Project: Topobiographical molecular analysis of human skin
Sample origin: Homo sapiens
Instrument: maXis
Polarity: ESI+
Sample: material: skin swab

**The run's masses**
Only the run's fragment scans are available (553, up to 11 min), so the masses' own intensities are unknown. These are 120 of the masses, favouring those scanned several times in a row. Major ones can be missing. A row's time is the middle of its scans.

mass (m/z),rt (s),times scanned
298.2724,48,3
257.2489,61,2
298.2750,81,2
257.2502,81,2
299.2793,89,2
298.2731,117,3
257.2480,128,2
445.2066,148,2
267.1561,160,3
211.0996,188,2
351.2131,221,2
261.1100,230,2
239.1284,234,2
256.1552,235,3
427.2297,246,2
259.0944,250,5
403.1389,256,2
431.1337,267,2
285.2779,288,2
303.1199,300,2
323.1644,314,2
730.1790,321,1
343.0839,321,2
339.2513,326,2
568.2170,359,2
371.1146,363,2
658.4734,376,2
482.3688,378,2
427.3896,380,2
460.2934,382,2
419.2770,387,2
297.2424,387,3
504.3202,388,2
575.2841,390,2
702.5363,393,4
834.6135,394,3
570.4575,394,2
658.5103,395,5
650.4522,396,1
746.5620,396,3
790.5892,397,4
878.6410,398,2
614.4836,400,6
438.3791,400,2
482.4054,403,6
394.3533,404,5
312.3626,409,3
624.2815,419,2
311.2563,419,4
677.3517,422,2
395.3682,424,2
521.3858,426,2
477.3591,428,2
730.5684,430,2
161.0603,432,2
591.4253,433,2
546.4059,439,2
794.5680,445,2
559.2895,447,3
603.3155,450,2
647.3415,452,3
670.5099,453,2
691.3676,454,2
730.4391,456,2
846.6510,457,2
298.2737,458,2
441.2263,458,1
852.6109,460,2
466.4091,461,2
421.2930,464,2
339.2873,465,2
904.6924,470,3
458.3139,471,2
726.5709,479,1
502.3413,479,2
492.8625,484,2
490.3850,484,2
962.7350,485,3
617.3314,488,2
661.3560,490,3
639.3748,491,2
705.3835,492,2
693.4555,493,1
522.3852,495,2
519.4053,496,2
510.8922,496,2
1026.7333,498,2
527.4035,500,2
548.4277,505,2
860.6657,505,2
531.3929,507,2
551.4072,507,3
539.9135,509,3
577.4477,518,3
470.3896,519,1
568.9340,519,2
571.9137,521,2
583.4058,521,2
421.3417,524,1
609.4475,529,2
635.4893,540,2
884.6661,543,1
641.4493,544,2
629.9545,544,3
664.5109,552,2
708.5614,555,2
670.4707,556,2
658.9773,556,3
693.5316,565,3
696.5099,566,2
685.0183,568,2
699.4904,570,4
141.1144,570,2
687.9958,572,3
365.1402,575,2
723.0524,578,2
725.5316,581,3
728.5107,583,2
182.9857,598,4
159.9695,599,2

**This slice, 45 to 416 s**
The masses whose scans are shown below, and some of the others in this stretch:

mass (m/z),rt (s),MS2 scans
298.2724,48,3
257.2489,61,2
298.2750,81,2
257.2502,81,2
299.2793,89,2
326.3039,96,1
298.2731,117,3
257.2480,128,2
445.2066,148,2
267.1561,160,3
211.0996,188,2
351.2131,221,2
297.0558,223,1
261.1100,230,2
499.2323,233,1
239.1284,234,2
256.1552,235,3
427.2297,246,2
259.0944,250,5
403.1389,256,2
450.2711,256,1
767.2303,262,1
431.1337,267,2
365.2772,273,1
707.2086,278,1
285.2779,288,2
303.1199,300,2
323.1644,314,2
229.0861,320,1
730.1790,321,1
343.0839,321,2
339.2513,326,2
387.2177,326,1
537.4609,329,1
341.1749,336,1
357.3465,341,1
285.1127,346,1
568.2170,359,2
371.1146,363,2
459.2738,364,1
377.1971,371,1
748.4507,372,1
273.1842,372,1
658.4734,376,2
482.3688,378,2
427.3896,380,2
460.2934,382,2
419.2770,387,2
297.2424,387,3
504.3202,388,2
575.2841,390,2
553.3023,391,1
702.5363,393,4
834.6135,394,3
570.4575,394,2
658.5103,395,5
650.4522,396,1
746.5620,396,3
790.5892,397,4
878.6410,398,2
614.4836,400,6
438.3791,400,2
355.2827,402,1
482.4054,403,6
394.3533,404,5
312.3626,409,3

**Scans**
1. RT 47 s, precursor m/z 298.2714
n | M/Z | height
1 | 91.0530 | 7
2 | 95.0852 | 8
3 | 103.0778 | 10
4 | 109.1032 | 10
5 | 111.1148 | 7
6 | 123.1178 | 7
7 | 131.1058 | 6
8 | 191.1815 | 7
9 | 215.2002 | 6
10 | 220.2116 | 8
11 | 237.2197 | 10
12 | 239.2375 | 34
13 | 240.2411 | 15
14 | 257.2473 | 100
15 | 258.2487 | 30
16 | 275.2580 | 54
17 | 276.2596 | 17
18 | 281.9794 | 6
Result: Ion formula C18H36NO2+; adduct and structure open.
Peak formulas, by exact mass:
  m/z 91.0530 C7H7+
  m/z 95.0852 C7H11+
  m/z 111.1148 C8H15+
  m/z 123.1178 C9H15+
  m/z 131.1058 C7H15O2+
  m/z 215.2002 C13H27O2+ (loss of C5H9N)
  m/z 237.2197 C16H29O+ (loss of C2H7NO)
  m/z 239.2375 C16H31O+ (loss of C2H5NO)
  m/z 257.2473 C16H33O2+ (loss of C2H3N)

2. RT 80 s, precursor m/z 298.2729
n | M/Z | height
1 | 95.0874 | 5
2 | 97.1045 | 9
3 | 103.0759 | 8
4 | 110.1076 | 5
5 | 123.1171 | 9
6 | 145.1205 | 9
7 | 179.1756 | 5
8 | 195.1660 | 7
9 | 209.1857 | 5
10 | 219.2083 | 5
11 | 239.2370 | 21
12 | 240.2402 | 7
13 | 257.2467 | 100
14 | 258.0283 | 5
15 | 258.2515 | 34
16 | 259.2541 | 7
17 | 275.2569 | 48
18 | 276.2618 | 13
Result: Ion formula C18H36NO2+; adduct and structure open.
Peak formulas, by exact mass:
  m/z 103.0759 C5H11O2+
  m/z 123.1171 C9H15+
  m/z 145.1205 C8H17O2+
  m/z 219.2083 C16H27+
  m/z 239.2370 C16H31O+ (loss of C2H5NO)
  m/z 257.2467 C16H33O2+ (loss of C2H3N)

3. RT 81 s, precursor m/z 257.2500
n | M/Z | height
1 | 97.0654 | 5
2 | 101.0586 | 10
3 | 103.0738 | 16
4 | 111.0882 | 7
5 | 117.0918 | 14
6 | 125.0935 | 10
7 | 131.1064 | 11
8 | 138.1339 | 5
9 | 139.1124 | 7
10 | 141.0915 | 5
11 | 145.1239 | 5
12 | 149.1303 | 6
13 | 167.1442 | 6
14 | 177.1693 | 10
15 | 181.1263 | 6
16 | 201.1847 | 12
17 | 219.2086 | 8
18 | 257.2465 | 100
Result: Ion formula probably C16H33O2+.

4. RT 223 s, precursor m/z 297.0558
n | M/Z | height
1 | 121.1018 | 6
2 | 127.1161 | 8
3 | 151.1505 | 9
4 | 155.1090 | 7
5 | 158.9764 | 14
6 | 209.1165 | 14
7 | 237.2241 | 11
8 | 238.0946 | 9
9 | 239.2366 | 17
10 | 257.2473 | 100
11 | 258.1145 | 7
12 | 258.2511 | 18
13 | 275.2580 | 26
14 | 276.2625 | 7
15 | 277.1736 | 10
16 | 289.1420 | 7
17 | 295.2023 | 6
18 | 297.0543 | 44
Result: Ion formula probably C14H15Cl2N2O+. A better scan would help confirm this. Much of the strong signal is not assigned to this ion.

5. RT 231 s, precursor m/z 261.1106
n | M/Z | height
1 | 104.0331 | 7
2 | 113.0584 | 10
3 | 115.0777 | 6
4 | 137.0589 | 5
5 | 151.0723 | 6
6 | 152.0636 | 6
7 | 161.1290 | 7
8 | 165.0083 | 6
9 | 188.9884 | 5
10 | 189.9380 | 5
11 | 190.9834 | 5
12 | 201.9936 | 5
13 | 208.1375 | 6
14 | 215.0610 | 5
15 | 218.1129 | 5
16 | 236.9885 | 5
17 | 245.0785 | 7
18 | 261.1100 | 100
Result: Ion formula probably C13H18NaO4+. This ion alone may not settle the call.

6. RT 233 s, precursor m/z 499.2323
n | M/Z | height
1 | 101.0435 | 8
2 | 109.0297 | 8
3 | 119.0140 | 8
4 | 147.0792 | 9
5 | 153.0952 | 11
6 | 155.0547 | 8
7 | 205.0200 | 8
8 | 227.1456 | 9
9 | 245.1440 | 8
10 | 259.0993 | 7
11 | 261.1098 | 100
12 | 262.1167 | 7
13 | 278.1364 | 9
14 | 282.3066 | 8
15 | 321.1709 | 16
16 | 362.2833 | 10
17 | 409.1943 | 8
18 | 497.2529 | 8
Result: Ion formula probably C26H36NaO8+. A better scan would help confirm this.
Peak formulas, by exact mass:
  m/z 109.0297 C6H5O2+
  m/z 147.0792 C10H11O+
  m/z 155.0547 C4H11O6+
  m/z 321.1709 C18H25O5+

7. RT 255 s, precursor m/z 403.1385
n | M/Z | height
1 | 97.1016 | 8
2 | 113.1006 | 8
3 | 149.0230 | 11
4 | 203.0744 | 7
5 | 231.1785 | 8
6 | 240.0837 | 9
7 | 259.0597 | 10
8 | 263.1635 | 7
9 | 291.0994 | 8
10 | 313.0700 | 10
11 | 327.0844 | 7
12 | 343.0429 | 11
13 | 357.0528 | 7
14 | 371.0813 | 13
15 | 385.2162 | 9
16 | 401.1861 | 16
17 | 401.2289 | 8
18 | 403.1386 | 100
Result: Ion formula probably C21H23O8+. A better scan would help confirm this.

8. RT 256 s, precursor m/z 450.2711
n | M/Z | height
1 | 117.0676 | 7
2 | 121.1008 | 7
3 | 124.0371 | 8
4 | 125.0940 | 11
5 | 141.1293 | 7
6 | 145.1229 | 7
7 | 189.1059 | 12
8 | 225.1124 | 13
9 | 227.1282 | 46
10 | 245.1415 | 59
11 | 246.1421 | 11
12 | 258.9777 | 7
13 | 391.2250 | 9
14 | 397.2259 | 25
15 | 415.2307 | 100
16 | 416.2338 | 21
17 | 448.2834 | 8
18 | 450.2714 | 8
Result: Ion formula C21H40NO9+; adduct and structure open.
Peak formulas, by exact mass:
  m/z 117.0676 C9H9+
  m/z 121.1008 C9H13+
  m/z 125.0940 C8H13O+
  m/z 145.1229 C8H17O2+
  m/z 225.1124 C12H17O4+
  m/z 227.1282 C12H19O4+
  m/z 415.2307 C21H35O8+ (loss of H2O + NH3)
  m/z 450.2714 C21H40NO9+ (precursor)

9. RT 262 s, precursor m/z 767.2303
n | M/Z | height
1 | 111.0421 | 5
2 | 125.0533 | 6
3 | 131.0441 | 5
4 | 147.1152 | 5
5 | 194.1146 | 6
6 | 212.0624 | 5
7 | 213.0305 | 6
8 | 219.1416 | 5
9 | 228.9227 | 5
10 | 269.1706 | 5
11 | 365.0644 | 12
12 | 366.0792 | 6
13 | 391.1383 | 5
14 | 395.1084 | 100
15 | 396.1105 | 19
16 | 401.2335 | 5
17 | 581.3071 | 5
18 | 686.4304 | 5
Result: Ion formula probably C40H40NaO14+. A better scan would help confirm this.
Peak formulas, by exact mass:
  m/z 131.0441 C7H8NaO+

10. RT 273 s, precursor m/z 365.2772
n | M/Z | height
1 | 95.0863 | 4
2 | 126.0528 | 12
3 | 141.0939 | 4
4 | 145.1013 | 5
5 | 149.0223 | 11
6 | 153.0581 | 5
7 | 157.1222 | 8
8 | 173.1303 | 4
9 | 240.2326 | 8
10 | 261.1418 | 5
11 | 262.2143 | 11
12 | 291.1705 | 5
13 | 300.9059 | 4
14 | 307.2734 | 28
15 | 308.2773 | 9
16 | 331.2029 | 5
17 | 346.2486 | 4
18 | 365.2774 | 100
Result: Tentatively Lauramidopropyl betaine, CCCCCCCCCCCC(=O)NCCC[N+](C)(C)CC(=O)[O-] or a related isomer (C19H38N2O3, [M+Na]+).
Peak formulas, by exact mass:
  m/z 95.0863 C7H11+
  m/z 145.1013 C11H13+
  m/z 157.1222 C9H17O2+
  m/z 240.2326 C15H30NO+
  m/z 365.2774 C19H38N2NaO3+ (precursor)

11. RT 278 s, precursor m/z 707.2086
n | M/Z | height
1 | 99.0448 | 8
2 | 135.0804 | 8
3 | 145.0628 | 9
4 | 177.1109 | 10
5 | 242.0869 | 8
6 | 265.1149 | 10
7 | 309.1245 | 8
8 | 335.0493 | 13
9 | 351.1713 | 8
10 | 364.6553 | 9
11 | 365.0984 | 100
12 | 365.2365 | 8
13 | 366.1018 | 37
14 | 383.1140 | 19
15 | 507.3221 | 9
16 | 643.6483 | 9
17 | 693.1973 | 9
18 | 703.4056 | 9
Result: Tentatively Scutellarein tetramethyl ether, COc1ccc(-c2cc(=O)c3c(OC)c(OC)c(OC)cc3o2)cc1 (C19H18O6, [2M+Na]+). This ion alone may not settle the call.
Peak formulas, by exact mass:
  m/z 99.0448 C5H7O2+
  m/z 135.0804 C9H11O+
  m/z 177.1109 C8H17O4+
  m/z 693.1973 C37H34NaO12+ (loss of CH2)

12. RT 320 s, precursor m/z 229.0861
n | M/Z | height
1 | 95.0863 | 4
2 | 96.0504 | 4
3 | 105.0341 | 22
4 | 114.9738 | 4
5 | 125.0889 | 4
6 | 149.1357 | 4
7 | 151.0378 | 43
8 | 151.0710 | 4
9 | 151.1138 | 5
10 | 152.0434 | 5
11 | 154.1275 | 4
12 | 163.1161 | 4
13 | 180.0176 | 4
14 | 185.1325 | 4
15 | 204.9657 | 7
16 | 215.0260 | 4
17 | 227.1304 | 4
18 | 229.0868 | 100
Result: Ion C14H13O3+, likely [M+H]+ of C14H12O3; structure open.
Ranked candidates for C14H12O3 [M+H]+:
  oxybenzone, COc1ccc(C(=O)c2ccccc2)c(O)c1: 0.25
  Salicylic acid p-tolyl ester, Cc1ccc(OC(=O)c2ccccc2O)cc1: 0.12
  (2,6-dihydroxy-4-methylphenyl)-phenylmethanone, Cc1cc(O)c(C(=O)c2ccccc2)c(O)c1: 0.04
  something else: 0.59
Peak formulas, by exact mass:
  m/z 105.0341 C7H5O+
  m/z 151.0378 C8H7O3+ (loss of C6H6)
  m/z 229.0868 C14H13O3+ (precursor)

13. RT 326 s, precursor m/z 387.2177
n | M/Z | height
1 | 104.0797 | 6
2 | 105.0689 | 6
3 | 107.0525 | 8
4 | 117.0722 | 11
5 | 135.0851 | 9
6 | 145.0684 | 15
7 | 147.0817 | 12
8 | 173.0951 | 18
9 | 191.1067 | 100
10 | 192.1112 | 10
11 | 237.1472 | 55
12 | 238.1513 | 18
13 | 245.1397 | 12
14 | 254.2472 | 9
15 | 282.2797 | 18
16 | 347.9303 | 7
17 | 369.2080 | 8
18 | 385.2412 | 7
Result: Tentatively CCOCC(O)COc1ccc(C(C)(C)c2ccc(OCC3CO3)cc2)cc1 (C23H30O5, [M+H]+).
Ranked candidates for C23H30O5 [M+H]+:
  CCOCC(O)COc1ccc(C(C)(C)c2ccc(OCC3CO3)cc2)cc1: 0.68
  something else: 0.32
Peak formulas, by exact mass:
  m/z 105.0689 C8H9+
  m/z 173.0951 C12H13O+
  m/z 191.1067 C12H15O2+
  m/z 237.1472 C14H21O3+
  m/z 245.1397 C12H21O5+
  m/z 369.2080 C23H29O4+ (loss of H2O)

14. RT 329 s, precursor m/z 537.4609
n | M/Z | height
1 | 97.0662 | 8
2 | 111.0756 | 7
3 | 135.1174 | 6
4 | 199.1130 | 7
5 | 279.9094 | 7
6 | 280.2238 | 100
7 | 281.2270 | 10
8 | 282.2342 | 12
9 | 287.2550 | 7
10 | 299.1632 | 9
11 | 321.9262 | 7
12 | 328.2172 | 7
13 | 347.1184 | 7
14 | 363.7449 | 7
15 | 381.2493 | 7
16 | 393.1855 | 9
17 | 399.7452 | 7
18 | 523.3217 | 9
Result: Ion formula C30H62N2NaO4+; adduct and structure open. This ion alone may not settle the call.
Peak formulas, by exact mass:
  m/z 111.0756 C5H12NaO+
  m/z 135.1174 C10H15+
  m/z 287.2550 C17H35O3+

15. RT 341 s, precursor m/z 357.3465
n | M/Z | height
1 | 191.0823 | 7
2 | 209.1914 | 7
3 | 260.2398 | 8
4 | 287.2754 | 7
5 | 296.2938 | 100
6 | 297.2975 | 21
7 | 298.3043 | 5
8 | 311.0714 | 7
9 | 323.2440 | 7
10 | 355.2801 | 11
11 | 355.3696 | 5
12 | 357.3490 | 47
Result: Ion C21H45N2O2+, likely [M+H]+ of C21H44N2O2; structure open. A better scan would help confirm this.
Ranked candidates for C21H44N2O2 [M+H]+:
  3-(hexadecanoylamino)-N,N-dimethylpropan-1-amine oxide, CCCCCCCCCCCCCCCC(=O)NCCC[N+](C)(C)[O-]: 0.39
  N-[3-(2-hydroxyethylamino)propyl]hexadecanamide, CCCCCCCCCCCCCCCC(=O)NCCCNCCO: 0.03
  N-[2-(2-hydroxyethylamino)ethyl]heptadecanamide, CCCCCCCCCCCCCCCCC(=O)NCCNCCO: 0.03
  something else: 0.55
Peak formulas, by exact mass:
  m/z 296.2938 C19H38NO+ (loss of C2H7NO)
  m/z 357.3490 C21H45N2O2+ (precursor)

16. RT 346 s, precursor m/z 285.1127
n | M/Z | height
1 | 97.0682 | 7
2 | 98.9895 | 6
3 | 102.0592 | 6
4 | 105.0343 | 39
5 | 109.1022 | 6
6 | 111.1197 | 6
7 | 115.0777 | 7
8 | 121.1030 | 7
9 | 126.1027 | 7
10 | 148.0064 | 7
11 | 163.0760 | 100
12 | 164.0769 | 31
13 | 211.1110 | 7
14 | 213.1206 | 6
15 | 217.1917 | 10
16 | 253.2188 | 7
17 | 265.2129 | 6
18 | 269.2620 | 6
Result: Ion C17H17O4+, likely [M+H]+ of C17H16O4; structure open. Likely class: Benzene and substituted derivatives.
Ranked candidates for C17H16O4 [M+H]+:
  CC(COC(=O)c1ccccc1)OC(=O)c1ccccc1: 0.49
  3-benzoyloxypropyl benzoate, O=C(OCCCOC(=O)c1ccccc1)c1ccccc1: 0.19
  something else: 0.32
Peak formulas, by exact mass:
  m/z 105.0343 C7H5O+
  m/z 163.0760 C10H11O2+
  m/z 211.1110 C15H15O+ (loss of C2H2O3)

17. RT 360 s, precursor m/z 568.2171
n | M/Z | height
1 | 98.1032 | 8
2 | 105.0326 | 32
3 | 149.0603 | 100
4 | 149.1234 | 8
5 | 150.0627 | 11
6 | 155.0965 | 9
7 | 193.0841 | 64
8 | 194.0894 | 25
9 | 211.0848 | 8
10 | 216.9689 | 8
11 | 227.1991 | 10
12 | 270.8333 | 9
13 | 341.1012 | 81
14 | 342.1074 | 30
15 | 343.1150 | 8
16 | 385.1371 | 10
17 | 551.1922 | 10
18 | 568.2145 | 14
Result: Ion C30H34NO10+, likely [M+NH4]+ of C30H30O10; structure open. A better scan would help confirm this.
Ranked candidates for C30H30O10 [M+NH4]+:
  O=C(OCCOCCOC(=O)c1ccccc1C(=O)OCCOCCOC(=O)c1ccccc1)c1ccccc1 (in silico): 0.12
  O=C(OCCOCCOC(=O)c1ccc(C(=O)OCCOCCOC(=O)c2ccccc2)cc1)c1ccccc1 (in silico): 0.04
  something else: 0.84
Peak formulas, by exact mass:
  m/z 105.0326 C7H5O+
  m/z 149.0603 C9H9O2+
  m/z 193.0841 C11H13O3+
  m/z 341.1012 C19H17O6+
  m/z 343.1150 C19H19O6+
  m/z 385.1371 C25H21O4+
  m/z 551.1922 C30H31O10+ (loss of NH3)
  m/z 568.2145 C30H34NO10+ (precursor)

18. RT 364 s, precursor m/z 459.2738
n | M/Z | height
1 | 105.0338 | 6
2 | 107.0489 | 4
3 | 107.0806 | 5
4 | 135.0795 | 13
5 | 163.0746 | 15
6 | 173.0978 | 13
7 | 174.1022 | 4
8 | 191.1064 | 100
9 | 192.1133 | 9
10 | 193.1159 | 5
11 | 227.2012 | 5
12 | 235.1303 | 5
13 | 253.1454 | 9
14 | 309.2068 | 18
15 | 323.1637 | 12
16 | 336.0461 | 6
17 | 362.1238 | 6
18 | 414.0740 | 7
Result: Ion formula probably C27H39O6+. A better scan would help confirm this.
Ranked candidates for C27H38O6 [M+H]+:
  CCCCOCCOCC(O)COc1ccc(C(C)(C)c2ccc(OCC3CO3)cc2)cc1: 0.35
  something else: 0.65
Peak formulas, by exact mass:
  m/z 105.0338 C7H5O+
  m/z 107.0489 C7H7O+
  m/z 135.0795 C9H11O+
  m/z 163.0746 C10H11O2+
  m/z 191.1064 C12H15O2+
  m/z 227.2012 C14H27O2+
  m/z 235.1303 C14H19O3+
  m/z 309.2068 C18H29O4+

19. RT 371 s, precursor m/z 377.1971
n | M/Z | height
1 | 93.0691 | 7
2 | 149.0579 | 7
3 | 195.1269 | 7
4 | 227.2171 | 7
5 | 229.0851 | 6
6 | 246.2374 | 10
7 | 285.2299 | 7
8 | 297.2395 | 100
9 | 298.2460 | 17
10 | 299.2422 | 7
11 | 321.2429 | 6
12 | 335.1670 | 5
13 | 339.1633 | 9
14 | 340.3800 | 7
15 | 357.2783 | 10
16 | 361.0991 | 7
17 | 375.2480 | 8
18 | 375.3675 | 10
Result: Ion C16H34NaO6S+, likely [M+Na]+ of C16H34O6S; structure open.
Ranked candidates for C16H34O6S [M+Na]+:
  2-(2-dodecoxyethoxy)ethyl hydrogen sulfate, CCCCCCCCCCCCOCCOCCOS(=O)(=O)O: 0.46
  something else: 0.54
Peak formulas, by exact mass:
  m/z 93.0691 C7H9+
  m/z 229.0851 C9H18NaO3S+
  m/z 297.2395 C16H34NaO3+ (loss of SO3)

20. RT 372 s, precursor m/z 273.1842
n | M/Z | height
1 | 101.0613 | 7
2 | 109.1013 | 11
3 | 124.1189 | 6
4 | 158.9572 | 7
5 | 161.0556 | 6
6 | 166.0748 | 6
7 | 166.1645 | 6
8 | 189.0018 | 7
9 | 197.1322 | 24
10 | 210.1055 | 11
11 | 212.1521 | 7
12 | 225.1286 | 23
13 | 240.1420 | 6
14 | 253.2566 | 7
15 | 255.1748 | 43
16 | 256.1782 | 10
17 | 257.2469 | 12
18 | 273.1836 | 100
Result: Tentatively Galaxolidone, CC1COC(=O)c2cc3c(cc21)C(C)(C)C(C)C3(C)C (C18H24O2, [M+H]+).
Ranked candidates for C18H24O2 [M+H]+:
  Galaxolidone, CC1COC(=O)c2cc3c(cc21)C(C)(C)C(C)C3(C)C: 0.56
  something else: 0.44
Peak formulas, by exact mass:
  m/z 109.1013 C8H13+
  m/z 197.1322 C15H17+ (loss of C3H8O2)
  m/z 225.1286 C16H17O+
  m/z 255.1748 C18H23O+ (loss of H2O)
  m/z 273.1836 C18H25O2+ (precursor)

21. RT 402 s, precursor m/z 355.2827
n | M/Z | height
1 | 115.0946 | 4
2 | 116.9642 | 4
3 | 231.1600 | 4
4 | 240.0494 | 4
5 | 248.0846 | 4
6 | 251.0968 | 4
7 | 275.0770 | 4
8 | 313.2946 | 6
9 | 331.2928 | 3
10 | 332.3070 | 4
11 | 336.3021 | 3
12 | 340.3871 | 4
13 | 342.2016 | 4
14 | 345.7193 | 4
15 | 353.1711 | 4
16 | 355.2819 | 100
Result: Ion formula probably C21H39O4+. A better scan would help confirm this.

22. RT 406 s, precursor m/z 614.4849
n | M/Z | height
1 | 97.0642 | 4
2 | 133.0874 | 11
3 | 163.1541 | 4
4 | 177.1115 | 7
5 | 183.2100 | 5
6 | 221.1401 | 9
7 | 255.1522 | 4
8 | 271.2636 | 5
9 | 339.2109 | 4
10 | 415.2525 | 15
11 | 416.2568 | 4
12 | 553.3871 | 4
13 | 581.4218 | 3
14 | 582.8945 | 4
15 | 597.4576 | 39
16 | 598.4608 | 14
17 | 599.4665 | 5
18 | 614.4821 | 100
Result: Ion formula C31H68NO10+; adduct and structure open. A better scan would help confirm this.
Peak formulas, by exact mass:
  m/z 97.0642 C6H9O+
  m/z 177.1115 C8H17O4+
  m/z 183.2100 C13H27+
  m/z 271.2636 C17H35O2+
  m/z 415.2525 C18H39O10+
  m/z 597.4576 C31H65O10+ (loss of NH3)
  m/z 614.4821 C31H68NO10+ (precursor)

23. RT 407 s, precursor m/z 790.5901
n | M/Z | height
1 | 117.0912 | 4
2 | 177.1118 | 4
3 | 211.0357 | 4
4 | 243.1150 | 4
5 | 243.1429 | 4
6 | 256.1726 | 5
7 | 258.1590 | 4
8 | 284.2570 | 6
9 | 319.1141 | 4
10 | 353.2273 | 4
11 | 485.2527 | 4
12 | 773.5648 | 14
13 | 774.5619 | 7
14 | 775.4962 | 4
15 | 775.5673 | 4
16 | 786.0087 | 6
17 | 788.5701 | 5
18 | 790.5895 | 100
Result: Ion formula probably C39H84NO14+. A better scan would help confirm this.
Peak formulas, by exact mass:
  m/z 117.0912 C6H13O2+
  m/z 177.1118 C8H17O4+
  m/z 211.0357 C13H7O3+
  m/z 243.1150 C19H15+
  m/z 284.2570 C17H34NO2+
  m/z 319.1141 C17H19O6+
  m/z 773.5648 C39H81O14+ (loss of NH3)
  m/z 774.5619 C38H80NO14+ (loss of CH4)
  m/z 790.5895 C39H84NO14+ (precursor)

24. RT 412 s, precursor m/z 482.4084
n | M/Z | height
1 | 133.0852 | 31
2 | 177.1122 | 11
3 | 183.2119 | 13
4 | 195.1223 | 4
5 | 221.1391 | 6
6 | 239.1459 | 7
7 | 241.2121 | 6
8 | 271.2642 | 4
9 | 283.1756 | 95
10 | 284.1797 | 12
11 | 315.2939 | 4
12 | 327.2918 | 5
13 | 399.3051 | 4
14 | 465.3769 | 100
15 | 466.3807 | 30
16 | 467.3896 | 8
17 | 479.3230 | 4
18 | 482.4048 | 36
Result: Ion C25H56NO7+, likely [M+NH4]+ of C25H52O7; structure open.
Ranked candidates for C25H52O7 [M+NH4]+:
  CCCCCCCCCCCCCOCCOCCOCCOCCOCCOCCO: 0.33
  CC(C)CCCCCCCCCCOCCOCCOCCOCCOCCOCCO: 0.15
  something else: 0.52
Peak formulas, by exact mass:
  m/z 195.1223 C8H19O5+
  m/z 239.1459 C10H23O6+
  m/z 241.2121 C15H29O2+
  m/z 283.1756 C12H27O7+
  m/z 465.3769 C25H53O7+ (loss of NH3)
  m/z 482.4048 C25H56NO7+ (precursor)

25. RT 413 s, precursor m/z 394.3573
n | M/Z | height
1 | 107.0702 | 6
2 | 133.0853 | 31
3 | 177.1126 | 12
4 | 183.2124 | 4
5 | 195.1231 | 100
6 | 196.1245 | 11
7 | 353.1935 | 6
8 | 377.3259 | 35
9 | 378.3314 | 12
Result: Ion C21H48NO5+, likely [M+NH4]+ of C21H44O5; structure open.
Ranked candidates for C21H44O5 [M+NH4]+:
  2-[2-[2-(2-tridecoxyethoxy)ethoxy]ethoxy]ethanol, CCCCCCCCCCCCCOCCOCCOCCOCCO: 0.10
  something else: 0.90
Peak formulas, by exact mass:
  m/z 107.0702 C4H11O3+
  m/z 195.1231 C8H19O5+
  m/z 377.3259 C21H45O5+ (loss of NH3)

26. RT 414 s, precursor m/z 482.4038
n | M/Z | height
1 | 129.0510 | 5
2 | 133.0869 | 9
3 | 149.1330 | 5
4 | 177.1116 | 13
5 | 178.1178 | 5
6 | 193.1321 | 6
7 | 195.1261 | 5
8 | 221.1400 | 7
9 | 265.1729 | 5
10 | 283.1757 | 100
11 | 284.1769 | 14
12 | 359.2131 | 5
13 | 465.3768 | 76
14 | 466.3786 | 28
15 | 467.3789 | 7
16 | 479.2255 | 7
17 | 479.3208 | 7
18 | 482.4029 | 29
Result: Ion formula probably C25H56NO7+. This ion alone may not settle the call.
Peak formulas, by exact mass:
  m/z 149.1330 C11H17+
  m/z 283.1757 C12H27O7+
  m/z 465.3768 C25H53O7+ (loss of NH3)
  m/z 482.4029 C25H56NO7+ (precursor)

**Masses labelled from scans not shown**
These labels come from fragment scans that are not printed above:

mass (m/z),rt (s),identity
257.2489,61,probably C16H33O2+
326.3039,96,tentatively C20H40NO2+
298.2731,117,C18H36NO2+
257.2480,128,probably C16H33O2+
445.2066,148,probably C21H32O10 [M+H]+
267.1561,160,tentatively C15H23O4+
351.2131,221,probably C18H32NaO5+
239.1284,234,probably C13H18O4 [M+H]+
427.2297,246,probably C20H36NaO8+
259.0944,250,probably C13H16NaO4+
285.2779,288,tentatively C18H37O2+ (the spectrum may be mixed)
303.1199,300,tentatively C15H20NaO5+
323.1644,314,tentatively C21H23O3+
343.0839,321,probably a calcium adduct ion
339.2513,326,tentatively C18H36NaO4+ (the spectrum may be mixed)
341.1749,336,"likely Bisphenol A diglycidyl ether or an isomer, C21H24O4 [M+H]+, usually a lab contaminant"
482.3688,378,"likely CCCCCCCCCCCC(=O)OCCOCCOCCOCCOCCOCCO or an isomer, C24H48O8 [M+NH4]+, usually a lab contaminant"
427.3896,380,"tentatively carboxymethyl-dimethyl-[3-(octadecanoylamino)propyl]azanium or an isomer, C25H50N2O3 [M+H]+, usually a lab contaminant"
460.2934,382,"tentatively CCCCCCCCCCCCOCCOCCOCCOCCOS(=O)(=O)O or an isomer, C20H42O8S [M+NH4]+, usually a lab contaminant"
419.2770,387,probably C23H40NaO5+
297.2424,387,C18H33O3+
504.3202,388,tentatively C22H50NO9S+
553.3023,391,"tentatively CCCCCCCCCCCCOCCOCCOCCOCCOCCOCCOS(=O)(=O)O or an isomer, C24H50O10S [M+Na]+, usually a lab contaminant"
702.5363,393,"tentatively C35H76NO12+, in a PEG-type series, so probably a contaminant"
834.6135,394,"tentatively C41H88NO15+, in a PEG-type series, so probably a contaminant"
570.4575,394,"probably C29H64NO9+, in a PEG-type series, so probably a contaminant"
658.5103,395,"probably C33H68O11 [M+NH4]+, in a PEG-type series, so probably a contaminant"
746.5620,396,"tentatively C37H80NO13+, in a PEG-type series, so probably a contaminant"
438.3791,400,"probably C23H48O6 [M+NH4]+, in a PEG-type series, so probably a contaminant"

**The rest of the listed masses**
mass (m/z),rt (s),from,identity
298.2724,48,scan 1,C18H36NO2+
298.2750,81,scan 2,C18H36NO2+
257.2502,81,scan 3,tentatively C16H33O2+
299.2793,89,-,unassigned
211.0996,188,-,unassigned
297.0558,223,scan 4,tentatively C14H15Cl2N2O+ (the spectrum may be mixed)
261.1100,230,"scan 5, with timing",probably [M+Na]+ of the molecule that gives 239.1284 (C13H18O4)
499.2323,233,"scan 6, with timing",probably [2M+Na]+ of the molecule that gives 239.1284 (C13H18O4)
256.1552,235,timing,probably [M+NH4]+ of the molecule that gives 239.1284 (C13H18O4)
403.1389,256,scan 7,tentatively C21H23O8+
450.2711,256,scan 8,C21H40NO9+
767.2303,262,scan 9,tentatively C40H40NaO14+
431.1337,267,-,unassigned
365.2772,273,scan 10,"tentatively Lauramidopropyl betaine or an isomer, C19H38N2O3 [M+Na]+, usually a lab contaminant"
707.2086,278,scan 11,"tentatively Scutellarein tetramethyl ether, C19H18O6 [2M+Na]+"
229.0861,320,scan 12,probably C14H12O3 [M+H]+
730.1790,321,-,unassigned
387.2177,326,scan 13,"tentatively CCOCC(O)COc1ccc(C(C)(C)c2ccc(OCC3CO3)cc2)cc1, C23H30O5 [M+H]+"
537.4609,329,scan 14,probably C30H62N2NaO4+
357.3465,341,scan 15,probably C21H44N2O2 [M+H]+
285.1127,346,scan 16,probably C17H16O4 [M+H]+
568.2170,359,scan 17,probably C30H30O10 [M+NH4]+
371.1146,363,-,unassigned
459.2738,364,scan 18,tentatively C27H39O6+
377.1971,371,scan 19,probably C16H34O6S [M+Na]+
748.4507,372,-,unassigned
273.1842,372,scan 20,"tentatively Galaxolidone, C18H24O2 [M+H]+, usually a lab contaminant"
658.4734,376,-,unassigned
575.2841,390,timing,"probably [M+2Na-H]+ of the molecule that gives 553.3023 (tentatively CCCCCCCCCCCCOCCOCCOCCOCCOCCOCCOS(=O)(=O)O or an isomer), usually a lab contaminant"
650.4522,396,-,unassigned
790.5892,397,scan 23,"tentatively C39H84NO14+, in a PEG-type series, so probably a contaminant"
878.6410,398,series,"likely a PEG-type polymer or detergent, in a series 44.026 Da apart in neutral mass"
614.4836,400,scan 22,"probably C31H68NO10+, in a PEG-type series, so probably a contaminant"
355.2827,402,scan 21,tentatively C21H39O4+
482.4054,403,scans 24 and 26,"probably C25H52O7 [M+NH4]+, in a PEG-type series, so probably a contaminant"
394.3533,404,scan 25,"probably C21H44O5 [M+NH4]+, in a PEG-type series, so probably a contaminant"
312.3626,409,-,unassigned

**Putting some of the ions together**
- At 234 s, 4 masses probably come from one molecule, C13H18O4: 239.1284 [M+H]+, 261.1100 [M+Na]+, 256.1552 [M+NH4]+ and 499.2323 [2M+Na]+.
- At 391 s, 2 masses probably come from one molecule, tentatively CCCCCCCCCCCCOCCOCCOCCOCCOCCOCCOS(=O)(=O)O or an isomer (C24H50O10S), usually a lab contaminant: 553.3023 [M+Na]+ and 575.2841 [M+2Na-H]+.